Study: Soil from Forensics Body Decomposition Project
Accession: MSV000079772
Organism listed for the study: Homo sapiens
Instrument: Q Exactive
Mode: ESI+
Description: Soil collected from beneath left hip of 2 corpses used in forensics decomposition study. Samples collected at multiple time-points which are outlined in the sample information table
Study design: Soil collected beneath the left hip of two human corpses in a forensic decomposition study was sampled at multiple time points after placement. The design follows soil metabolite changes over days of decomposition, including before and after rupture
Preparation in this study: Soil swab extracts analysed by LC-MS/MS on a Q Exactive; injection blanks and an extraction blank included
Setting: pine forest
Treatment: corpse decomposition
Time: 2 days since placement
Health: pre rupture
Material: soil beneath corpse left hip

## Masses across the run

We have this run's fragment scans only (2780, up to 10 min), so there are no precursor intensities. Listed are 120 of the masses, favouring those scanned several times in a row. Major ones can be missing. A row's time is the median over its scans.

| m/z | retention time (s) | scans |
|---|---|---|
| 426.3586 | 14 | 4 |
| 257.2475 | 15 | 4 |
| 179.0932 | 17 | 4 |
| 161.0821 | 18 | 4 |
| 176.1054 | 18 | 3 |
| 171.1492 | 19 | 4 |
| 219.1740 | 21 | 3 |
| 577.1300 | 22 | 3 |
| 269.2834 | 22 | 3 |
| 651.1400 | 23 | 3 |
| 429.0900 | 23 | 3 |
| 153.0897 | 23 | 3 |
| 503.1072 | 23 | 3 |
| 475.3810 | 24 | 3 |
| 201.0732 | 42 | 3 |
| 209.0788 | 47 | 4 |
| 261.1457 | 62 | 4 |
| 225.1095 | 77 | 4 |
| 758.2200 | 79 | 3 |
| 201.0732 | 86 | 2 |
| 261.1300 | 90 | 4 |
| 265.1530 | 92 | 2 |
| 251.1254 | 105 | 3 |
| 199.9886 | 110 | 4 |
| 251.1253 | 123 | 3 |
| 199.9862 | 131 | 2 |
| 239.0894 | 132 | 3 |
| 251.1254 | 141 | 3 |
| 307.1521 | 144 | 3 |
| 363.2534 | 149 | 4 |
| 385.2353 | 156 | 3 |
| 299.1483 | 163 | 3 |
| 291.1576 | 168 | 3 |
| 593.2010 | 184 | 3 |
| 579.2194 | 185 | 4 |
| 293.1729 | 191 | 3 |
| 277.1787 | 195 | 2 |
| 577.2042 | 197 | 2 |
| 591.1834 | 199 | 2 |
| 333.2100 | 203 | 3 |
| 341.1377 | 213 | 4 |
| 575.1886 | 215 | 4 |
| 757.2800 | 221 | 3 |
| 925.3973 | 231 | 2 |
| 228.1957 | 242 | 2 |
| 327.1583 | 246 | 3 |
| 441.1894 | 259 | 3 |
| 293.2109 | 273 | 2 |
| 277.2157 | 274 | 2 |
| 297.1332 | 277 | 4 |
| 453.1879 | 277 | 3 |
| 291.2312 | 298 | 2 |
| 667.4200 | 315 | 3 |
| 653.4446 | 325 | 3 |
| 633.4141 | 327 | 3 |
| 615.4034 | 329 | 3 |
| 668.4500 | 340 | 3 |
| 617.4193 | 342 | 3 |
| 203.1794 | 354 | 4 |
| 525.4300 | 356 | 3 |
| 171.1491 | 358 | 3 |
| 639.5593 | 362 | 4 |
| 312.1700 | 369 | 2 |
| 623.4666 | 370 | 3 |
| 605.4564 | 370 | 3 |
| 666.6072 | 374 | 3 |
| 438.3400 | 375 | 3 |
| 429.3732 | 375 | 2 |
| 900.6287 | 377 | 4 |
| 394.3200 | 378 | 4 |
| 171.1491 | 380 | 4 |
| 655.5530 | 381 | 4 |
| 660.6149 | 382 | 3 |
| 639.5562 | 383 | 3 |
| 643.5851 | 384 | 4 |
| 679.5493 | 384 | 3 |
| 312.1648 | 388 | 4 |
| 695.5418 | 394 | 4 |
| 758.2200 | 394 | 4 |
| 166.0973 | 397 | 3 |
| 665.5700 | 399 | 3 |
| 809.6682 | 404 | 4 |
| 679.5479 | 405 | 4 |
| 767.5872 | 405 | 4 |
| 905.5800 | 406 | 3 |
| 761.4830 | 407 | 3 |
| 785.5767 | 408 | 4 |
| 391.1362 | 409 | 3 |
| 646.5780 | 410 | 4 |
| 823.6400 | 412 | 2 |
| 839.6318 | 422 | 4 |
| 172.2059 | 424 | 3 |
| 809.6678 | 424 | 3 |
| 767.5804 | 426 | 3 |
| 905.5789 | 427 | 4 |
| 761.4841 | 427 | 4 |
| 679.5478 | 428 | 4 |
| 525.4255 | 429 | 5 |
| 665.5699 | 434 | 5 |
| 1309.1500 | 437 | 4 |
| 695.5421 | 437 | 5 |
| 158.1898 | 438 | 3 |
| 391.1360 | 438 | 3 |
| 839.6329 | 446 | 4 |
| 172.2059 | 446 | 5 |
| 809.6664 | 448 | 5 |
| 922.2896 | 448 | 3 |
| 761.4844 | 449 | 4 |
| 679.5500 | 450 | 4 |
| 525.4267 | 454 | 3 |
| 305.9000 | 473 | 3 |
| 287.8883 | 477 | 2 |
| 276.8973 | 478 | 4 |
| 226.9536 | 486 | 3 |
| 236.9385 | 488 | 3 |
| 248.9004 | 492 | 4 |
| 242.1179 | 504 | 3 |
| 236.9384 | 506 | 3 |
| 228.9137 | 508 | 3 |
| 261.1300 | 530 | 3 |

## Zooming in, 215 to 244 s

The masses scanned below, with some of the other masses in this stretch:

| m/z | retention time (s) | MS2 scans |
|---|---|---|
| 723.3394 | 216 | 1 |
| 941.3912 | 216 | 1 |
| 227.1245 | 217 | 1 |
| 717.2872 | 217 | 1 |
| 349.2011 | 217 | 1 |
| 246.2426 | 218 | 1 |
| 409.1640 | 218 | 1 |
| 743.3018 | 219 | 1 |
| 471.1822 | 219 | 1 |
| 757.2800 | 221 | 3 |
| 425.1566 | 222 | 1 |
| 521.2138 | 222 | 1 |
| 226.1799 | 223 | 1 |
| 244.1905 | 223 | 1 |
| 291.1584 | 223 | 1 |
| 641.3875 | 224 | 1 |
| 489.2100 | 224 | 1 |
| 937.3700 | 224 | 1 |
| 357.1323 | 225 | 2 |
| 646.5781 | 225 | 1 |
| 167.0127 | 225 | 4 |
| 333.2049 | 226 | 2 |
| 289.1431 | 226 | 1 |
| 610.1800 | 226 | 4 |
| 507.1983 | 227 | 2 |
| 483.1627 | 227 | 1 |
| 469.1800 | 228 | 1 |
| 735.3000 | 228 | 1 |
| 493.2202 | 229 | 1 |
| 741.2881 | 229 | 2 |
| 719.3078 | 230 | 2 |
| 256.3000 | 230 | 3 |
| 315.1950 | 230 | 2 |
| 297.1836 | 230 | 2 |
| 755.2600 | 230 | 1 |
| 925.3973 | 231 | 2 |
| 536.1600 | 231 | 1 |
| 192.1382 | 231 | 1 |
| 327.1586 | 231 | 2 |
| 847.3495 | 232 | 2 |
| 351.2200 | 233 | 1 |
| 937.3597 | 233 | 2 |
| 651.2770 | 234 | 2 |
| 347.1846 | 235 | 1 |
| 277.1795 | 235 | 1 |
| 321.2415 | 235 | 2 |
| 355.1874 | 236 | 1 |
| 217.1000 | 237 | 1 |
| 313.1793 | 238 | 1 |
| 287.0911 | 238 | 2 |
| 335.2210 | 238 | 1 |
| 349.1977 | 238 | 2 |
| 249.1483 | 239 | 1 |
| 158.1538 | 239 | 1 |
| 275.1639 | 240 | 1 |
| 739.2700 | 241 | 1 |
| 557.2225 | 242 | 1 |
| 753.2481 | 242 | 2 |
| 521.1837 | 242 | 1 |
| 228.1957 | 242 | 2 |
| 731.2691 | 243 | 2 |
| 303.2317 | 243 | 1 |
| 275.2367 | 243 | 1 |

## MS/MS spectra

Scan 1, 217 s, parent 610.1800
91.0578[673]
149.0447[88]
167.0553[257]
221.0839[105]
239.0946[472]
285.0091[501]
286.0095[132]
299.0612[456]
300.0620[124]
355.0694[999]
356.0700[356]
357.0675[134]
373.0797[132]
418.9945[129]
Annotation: Likely siloxane background ion.

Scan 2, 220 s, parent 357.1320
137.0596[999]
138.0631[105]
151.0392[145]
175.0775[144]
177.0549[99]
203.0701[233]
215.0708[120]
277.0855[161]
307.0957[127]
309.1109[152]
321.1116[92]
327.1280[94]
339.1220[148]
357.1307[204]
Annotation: Ion formula C20H21O6+; adduct and structure open.
Annotated peaks: 137.0596 C8H9O2+; 151.0392 C8H7O3+; 177.0549 C10H9O3+; 203.0701 C12H11O3+; 215.0708 C13H11O3+; 277.0855 C18H13O3+; 307.0957 C19H15O4+; 321.1116 C20H17O4+ (loss of 2 H2O); 339.1220 C20H19O5+ (loss of H2O); 357.1307 precursor
Structure candidates, most likely first: Pluviatilol, COc1cc(C2OCC3C(c4ccc5c(c4)OCO5)OCC23)ccc1O as [M+H]+: 0.27; 6-hydroxypinoresinol, COc1cc(C2OCC3C2COC3(O)c2ccc(O)c(OC)c2)ccc1O as [M+H-H2O]+: 0.23; 4alpha-hydroxypinoresinol, COc1cc(C2OC(O)C3C(c4ccc(O)c(OC)c4)OCC23)ccc1O as [M+H-H2O]+: 0.09; COc1cc(C2OCC3C2=COC3c2ccc(O)c(OC)c2)ccc1O as [M+H]+ (in silico): 0.04; not listed: 0.37

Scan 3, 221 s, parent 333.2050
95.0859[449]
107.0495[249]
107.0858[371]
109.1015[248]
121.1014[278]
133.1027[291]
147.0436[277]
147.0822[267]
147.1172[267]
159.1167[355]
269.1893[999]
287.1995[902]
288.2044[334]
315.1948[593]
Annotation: Neutral losses: H2O to 315.1948, CH2O2 to 287.1995, CH2O2 + H2O to 269.1893. By mass alone: 159.1167 C12H15+, 147.1172 C11H15+, 121.1014 C9H13+, 109.1015 C8H13+, 107.0858 C8H11+, 107.0495 C7H7O+, 95.0859 C7H11+.

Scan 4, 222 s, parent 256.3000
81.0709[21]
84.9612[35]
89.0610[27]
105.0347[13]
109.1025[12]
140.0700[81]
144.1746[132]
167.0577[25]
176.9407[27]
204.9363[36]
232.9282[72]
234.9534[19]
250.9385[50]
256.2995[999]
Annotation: Tentative composition C17H38N+. This scan alone may not settle the call.

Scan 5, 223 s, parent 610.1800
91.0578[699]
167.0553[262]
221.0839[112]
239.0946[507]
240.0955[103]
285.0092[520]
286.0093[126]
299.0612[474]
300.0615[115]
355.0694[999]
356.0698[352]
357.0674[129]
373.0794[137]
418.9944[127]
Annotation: Likely siloxane background ion.

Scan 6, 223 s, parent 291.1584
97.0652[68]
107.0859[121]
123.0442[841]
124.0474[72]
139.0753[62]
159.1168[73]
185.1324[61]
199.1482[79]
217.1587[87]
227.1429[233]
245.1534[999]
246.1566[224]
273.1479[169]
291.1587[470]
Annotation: Ion formula C17H23O4+; adduct and structure open.
Annotated peaks: 97.0652 C6H9O+; 107.0859 C8H11+; 123.0442 C7H7O2+; 139.0753 C8H11O2+; 159.1168 C12H15+; 185.1324 C14H17+; 199.1482 C15H19+ (loss of C2H4O4); 217.1587 C15H21O+ (loss of C2H2O3); 227.1429 C16H19O+ (loss of CH2O2 + H2O); 245.1534 C16H21O2+ (loss of CH2O2); 273.1479 C17H21O3+ (loss of H2O); 291.1587 precursor

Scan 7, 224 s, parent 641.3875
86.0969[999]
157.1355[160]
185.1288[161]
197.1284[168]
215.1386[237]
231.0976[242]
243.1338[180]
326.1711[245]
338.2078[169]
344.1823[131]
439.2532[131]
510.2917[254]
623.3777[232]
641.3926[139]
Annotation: Likely formula C30H52N6O9 ([M+H]+, ion C30H53N6O9+).
Annotated peaks: 86.0969 C5H12N+; 185.1288 C9H17N2O2+; 197.1284 C10H17N2O2+; 215.1386 C10H19N2O3+; 231.0976 C9H15N2O5+; 243.1338 C11H19N2O4+; 326.1711 C15H24N3O5+; 338.2078 C17H28N3O4+; 344.1823 C15H26N3O6+; 510.2917 C24H40N5O7+; 623.3777 C30H51N6O8+ (loss of H2O); 641.3926 precursor

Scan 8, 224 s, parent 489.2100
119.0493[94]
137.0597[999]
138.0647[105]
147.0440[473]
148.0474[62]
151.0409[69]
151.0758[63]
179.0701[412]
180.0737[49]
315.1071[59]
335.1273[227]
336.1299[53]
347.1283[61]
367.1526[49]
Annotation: Tentative composition C26H33O9+.
Annotated peaks: 119.0493 C8H7O+; 137.0597 C8H9O2+; 147.0440 C9H7O2+; 151.0758 C9H11O2+; 179.0701 C10H11O3+; 315.1071 C14H19O8+

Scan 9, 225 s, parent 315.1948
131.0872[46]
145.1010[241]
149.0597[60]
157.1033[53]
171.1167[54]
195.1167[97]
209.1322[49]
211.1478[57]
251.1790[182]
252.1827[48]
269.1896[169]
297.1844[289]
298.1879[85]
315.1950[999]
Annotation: Ion formula C20H27O3+; adduct and structure open. Class: Prenol lipids.
Annotated peaks: 145.1010 C11H13+; 149.0597 C9H9O2+; 171.1167 C13H15+; 195.1167 C15H15+; 209.1322 C16H17+; 211.1478 C16H19+; 251.1790 C19H23+ (loss of CH2O2 + H2O); 269.1896 C19H25O+ (loss of CH2O2); 297.1844 C20H25O2+ (loss of H2O); 315.1950 precursor

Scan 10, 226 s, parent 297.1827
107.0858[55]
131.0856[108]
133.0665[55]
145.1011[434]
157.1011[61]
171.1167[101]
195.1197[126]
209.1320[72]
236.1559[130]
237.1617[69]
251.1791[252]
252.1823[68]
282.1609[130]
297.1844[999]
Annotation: Ion formula C20H25O2+; adduct and structure open. Class: Prenol lipids.
Annotated peaks: 107.0858 C8H11+; 131.0856 C10H11+; 145.1011 C11H13+; 157.1011 C12H13+; 171.1167 C13H15+; 209.1320 C16H17+ (loss of C4H8O2); 236.1559 C18H20+•; 251.1791 C19H23+ (loss of CH2O2); 282.1609 C19H22O2+•; 297.1844 precursor

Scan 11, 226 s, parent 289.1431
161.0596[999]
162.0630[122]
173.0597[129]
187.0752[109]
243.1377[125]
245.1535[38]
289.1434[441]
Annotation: [M+H]+ of C17H20O4; best candidate, uncertain: CC1(C(=O)O)CCCC2(C)c3ccc(O)cc3C(=O)CC12. Class: Prenol lipids.
Annotated peaks: 161.0596 C10H9O2+; 173.0597 C11H9O2+; 187.0752 C12H11O2+; 243.1377 C16H19O2+ (loss of CH2O2); 289.1434 precursor
Structure candidates for C17H20O4 [M+H]+, most likely first: CC1(C(=O)O)CCCC2(C)c3ccc(O)cc3C(=O)CC12: 0.64; CC1(C(=O)O)CCCC2(C)c3cc(O)ccc3C(=O)CC12 (in silico): 0.03; not listed: 0.33

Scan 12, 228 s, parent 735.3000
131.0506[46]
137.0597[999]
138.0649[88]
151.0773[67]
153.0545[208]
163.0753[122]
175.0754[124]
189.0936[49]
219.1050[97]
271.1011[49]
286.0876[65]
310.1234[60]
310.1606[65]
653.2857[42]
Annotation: Likely formula C40H46O13 ([M+H]+, ion C40H47O13+).
Annotated peaks: 137.0597 C8H9O2+; 153.0545 C8H9O3+; 163.0753 C10H11O2+; 175.0754 C11H11O2+

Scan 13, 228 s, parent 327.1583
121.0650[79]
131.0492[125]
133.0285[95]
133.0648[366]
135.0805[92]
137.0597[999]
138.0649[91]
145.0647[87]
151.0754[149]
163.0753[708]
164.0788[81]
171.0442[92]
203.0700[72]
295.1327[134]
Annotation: Ion formula C20H23O4+; adduct and structure open.
Annotated peaks: 121.0650 C8H9O+; 131.0492 C9H7O+; 133.0285 C8H5O2+; 133.0648 C9H9O+; 135.0805 C9H11O+; 137.0597 C8H9O2+; 145.0647 C10H9O+; 151.0754 C9H11O2+; 163.0753 C10H11O2+; 171.0442 C11H7O2+; 203.0700 C12H11O3+; 295.1327 C19H19O3+ (loss of CH4O)

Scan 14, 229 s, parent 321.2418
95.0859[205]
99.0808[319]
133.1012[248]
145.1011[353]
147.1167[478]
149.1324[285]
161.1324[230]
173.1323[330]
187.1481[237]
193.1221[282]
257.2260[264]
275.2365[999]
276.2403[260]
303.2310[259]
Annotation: Ion formula C20H33O3+; adduct and structure open.
Annotated peaks: 95.0859 C7H11+; 99.0808 C6H11O+; 133.1012 C10H13+; 145.1011 C11H13+; 147.1167 C11H15+; 149.1324 C11H17+; 161.1324 C12H17+; 173.1323 C13H17+; 187.1481 C14H19+; 193.1221 C12H17O2+; 257.2260 C19H29+ (loss of CH2O2 + H2O); 275.2365 C19H31O+ (loss of CH2O2); 303.2310 C20H31O2+ (loss of H2O)

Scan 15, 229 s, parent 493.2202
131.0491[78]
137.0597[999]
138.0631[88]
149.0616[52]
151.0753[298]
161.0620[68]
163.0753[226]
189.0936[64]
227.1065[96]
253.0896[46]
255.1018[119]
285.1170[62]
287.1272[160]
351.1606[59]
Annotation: Tentative composition C29H33O7+.
Annotated peaks: 131.0491 C9H7O+; 137.0597 C8H9O2+; 151.0753 C9H11O2+; 163.0753 C10H11O2+; 227.1065 C15H15O2+; 255.1018 C16H15O3+; 287.1272 C17H19O4+; 351.1606 C22H23O4+

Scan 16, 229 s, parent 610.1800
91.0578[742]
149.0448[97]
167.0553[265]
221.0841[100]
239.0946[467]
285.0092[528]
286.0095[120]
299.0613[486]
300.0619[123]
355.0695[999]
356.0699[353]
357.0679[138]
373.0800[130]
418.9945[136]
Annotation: Likely siloxane background ion.

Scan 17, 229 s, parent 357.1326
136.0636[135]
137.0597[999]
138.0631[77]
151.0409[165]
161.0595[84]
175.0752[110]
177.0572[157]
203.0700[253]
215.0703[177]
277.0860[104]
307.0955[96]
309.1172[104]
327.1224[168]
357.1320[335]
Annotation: Ion formula C20H21O6+; adduct and structure open.
Annotated peaks: 137.0597 C8H9O2+; 161.0595 C10H9O2+; 175.0752 C11H11O2+; 203.0700 C12H11O3+; 215.0703 C13H11O3+; 277.0860 C18H13O3+; 307.0955 C19H15O4+; 327.1224 C19H19O5+ (loss of CH2O); 357.1320 precursor
Structure candidates, most likely first: Pluviatilol, COc1cc(C2OCC3C(c4ccc5c(c4)OCO5)OCC23)ccc1O as [M+H]+: 0.27; 6-hydroxypinoresinol, COc1cc(C2OCC3C2COC3(O)c2ccc(O)c(OC)c2)ccc1O as [M+H-H2O]+: 0.23; 4alpha-hydroxypinoresinol, COc1cc(C2OC(O)C3C(c4ccc(O)c(OC)c4)OCC23)ccc1O as [M+H-H2O]+: 0.09; COc1cc(C2OCC3C2=COC3c2ccc(O)c(OC)c2)ccc1O as [M+H]+ (in silico): 0.04; not listed: 0.37

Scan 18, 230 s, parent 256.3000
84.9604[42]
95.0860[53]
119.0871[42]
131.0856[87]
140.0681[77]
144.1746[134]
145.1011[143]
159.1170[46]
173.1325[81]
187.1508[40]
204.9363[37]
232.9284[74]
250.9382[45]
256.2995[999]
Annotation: Tentative composition C17H38N+.

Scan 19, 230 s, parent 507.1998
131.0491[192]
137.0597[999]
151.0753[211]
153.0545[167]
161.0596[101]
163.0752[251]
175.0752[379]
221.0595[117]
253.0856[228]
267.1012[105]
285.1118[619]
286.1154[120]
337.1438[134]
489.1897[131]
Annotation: Likely formula C29H30O8 ([M+H]+, ion C29H31O8+).
Annotated peaks: 131.0491 C9H7O+; 137.0597 C8H9O2+; 151.0753 C9H11O2+; 153.0545 C8H9O3+; 161.0596 C10H9O2+; 163.0752 C10H11O2+; 175.0752 C11H11O2+; 221.0595 C15H9O2+; 253.0856 C16H13O3+; 267.1012 C17H15O3+; 285.1118 C17H17O4+; 337.1438 C21H21O4+; 489.1897 C29H29O7+ (loss of H2O)

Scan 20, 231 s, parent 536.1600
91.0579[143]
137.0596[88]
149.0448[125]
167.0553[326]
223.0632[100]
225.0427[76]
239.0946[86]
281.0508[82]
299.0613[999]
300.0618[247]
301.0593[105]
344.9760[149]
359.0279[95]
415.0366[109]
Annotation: Likely siloxane background ion.

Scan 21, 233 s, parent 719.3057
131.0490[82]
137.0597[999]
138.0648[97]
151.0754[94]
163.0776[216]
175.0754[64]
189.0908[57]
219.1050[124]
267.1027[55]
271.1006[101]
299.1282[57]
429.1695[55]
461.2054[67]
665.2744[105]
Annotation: Neutral losses: 3 H2O to 665.2744.

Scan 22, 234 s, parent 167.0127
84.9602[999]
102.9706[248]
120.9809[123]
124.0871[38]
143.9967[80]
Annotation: Likely inorganic or metal-containing ion.

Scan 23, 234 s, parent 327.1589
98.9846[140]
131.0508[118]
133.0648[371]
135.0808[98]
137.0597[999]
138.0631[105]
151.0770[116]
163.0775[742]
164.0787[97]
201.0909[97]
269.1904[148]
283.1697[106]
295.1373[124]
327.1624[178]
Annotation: Tentative composition C20H23O4+. This ion alone may not settle the call.

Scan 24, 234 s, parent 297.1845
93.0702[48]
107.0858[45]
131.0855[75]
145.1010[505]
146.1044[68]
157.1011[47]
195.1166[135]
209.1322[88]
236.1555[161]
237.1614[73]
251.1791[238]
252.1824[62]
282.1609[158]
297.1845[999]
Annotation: Ion formula C20H25O2+; adduct and structure open. Class: Prenol lipids.
Annotated peaks: 93.0702 C7H9+; 107.0858 C8H11+; 131.0855 C10H11+; 145.1010 C11H13+; 157.1011 C12H13+; 195.1166 C15H15+; 209.1322 C16H17+ (loss of C4H8O2); 236.1555 C18H20+•; 251.1791 C19H23+ (loss of CH2O2); 282.1609 C19H22O2+•; 297.1845 precursor

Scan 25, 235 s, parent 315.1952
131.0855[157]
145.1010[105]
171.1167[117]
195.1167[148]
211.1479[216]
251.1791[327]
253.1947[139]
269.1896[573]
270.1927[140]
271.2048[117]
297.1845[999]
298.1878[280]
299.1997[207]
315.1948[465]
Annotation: Ion formula C20H27O3+; adduct and structure open. Class: Prenol lipids.
Annotated peaks: 131.0855 C10H11+; 145.1010 C11H13+; 171.1167 C13H15+; 195.1167 C15H15+; 211.1479 C16H19+; 251.1791 C19H23+ (loss of CH2O2 + H2O); 253.1947 C19H25+ (loss of CH2O3); 269.1896 C19H25O+ (loss of CH2O2); 271.2048 C19H27O+ (loss of CO2); 297.1845 C20H25O2+ (loss of H2O); 315.1948 precursor

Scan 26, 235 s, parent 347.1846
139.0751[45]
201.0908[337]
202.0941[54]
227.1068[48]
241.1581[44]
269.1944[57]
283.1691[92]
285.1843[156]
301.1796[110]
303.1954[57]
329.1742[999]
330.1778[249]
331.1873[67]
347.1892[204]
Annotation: Likely formula C20H26O5 ([M+H]+, ion C20H27O5+).
Annotated peaks: 139.0751 C8H11O2+; 201.0908 C13H13O2+; 227.1068 C15H15O2+; 241.1581 C17H21O+; 283.1691 C19H23O2+ (loss of CH2O2 + H2O); 285.1843 C19H25O2+ (loss of CH2O3); 301.1796 C19H25O3+ (loss of CH2O2); 303.1954 C19H27O3+ (loss of CO2); 329.1742 C20H25O4+ (loss of H2O); 347.1892 precursor

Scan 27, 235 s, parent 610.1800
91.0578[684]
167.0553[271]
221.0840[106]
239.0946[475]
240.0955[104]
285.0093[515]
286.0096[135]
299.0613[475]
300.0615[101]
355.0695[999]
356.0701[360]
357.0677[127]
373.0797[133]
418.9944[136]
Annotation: Likely siloxane background ion.

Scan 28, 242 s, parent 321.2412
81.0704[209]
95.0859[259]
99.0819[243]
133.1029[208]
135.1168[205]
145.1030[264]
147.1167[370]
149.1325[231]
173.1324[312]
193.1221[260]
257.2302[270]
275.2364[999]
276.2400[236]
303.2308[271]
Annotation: Ion formula C20H33O3+; adduct and structure open. Class: Prenol lipids.
Annotated peaks: 81.0704 C6H9+; 95.0859 C7H11+; 135.1168 C10H15+; 147.1167 C11H15+; 149.1325 C11H17+; 173.1324 C13H17+; 193.1221 C12H17O2+; 275.2364 C19H31O+ (loss of CH2O2); 303.2308 C20H31O2+ (loss of H2O)

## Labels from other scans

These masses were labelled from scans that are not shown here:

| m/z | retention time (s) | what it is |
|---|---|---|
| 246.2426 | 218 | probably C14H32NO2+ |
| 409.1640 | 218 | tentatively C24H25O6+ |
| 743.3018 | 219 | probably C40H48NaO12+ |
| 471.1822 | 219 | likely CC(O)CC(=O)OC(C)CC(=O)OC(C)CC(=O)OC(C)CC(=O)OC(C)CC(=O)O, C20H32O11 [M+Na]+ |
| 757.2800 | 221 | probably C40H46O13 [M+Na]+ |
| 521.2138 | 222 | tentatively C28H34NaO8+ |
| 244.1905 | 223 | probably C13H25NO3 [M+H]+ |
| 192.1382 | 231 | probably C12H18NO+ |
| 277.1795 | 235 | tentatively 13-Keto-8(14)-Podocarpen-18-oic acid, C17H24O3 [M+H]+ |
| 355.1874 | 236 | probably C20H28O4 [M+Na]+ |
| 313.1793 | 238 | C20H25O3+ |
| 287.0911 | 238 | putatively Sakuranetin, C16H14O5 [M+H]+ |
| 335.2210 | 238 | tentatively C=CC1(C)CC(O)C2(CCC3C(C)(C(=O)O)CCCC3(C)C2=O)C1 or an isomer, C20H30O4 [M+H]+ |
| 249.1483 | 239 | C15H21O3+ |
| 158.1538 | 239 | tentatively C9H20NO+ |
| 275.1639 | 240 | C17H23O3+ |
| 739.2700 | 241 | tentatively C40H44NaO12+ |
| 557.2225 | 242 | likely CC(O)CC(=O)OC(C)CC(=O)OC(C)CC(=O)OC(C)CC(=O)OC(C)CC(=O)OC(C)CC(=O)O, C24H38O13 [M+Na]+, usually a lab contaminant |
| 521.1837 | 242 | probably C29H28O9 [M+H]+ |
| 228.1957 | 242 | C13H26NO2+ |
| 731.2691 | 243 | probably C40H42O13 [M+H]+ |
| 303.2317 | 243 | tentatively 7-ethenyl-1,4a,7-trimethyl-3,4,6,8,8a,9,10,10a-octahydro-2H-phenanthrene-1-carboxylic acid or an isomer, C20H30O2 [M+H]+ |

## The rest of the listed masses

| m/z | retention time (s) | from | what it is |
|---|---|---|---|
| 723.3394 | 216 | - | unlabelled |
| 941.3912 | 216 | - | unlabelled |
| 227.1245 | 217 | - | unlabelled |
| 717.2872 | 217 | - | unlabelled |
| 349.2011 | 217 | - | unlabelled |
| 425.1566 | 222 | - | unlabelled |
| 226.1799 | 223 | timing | probably [M+H-H2O]+ of the molecule that gives 244.1905 (C13H25NO3) |
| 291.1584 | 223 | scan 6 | C17H23O4+ |
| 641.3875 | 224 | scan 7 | probably C30H52N6O9 [M+H]+ |
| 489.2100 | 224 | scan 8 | tentatively C26H33O9+ |
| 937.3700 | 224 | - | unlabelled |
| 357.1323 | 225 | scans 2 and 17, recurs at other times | C20H21O6+ (perhaps background, or a peak's tail) |
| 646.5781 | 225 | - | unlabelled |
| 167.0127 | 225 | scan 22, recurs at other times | probably an inorganic or metal-containing ion (perhaps background, or a peak's tail) |
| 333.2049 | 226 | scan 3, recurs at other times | unlabelled (perhaps background, or a peak's tail) |
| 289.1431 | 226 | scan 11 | tentatively CC1(C(=O)O)CCCC2(C)c3ccc(O)cc3C(=O)CC12, C17H20O4 [M+H]+ |
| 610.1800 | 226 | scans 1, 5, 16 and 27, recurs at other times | probably a siloxane background ion (perhaps background, or a peak's tail) |
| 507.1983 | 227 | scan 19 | probably C29H30O8 [M+H]+ |
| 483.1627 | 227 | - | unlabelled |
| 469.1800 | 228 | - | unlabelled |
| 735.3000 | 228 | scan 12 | probably C40H46O13 [M+H]+ |
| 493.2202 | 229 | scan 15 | tentatively C29H33O7+ |
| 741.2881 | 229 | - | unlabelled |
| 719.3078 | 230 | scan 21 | unlabelled |
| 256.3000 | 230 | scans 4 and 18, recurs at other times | tentatively C17H38N+ (perhaps background, or a peak's tail) |
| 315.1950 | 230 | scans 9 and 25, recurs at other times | C20H27O3+ (perhaps background, or a peak's tail) |
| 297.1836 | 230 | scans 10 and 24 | C20H25O2+ |
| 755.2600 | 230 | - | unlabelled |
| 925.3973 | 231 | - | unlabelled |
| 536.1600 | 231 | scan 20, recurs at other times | probably a siloxane background ion (perhaps background, or a peak's tail) |
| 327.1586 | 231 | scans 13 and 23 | C20H23O4+ |
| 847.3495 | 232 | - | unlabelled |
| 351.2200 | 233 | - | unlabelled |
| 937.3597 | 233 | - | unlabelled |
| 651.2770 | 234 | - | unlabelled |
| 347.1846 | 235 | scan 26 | probably C20H26O5 [M+H]+ |
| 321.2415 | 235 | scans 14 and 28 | C20H33O3+ |
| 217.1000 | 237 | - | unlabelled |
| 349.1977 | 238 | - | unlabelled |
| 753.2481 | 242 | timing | probably [M+Na]+ of the molecule that gives 731.2691 (C40H42O13) |
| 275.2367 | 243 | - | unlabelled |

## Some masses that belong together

- At 223 s, 2 masses probably come from one molecule, C13H25NO3: 244.1905 [M+H]+ and 226.1799 [M+H-H2O]+.
- At 243 s, 2 masses probably come from one molecule, C40H42O13: 731.2691 [M+H]+ and 753.2481 [M+Na]+.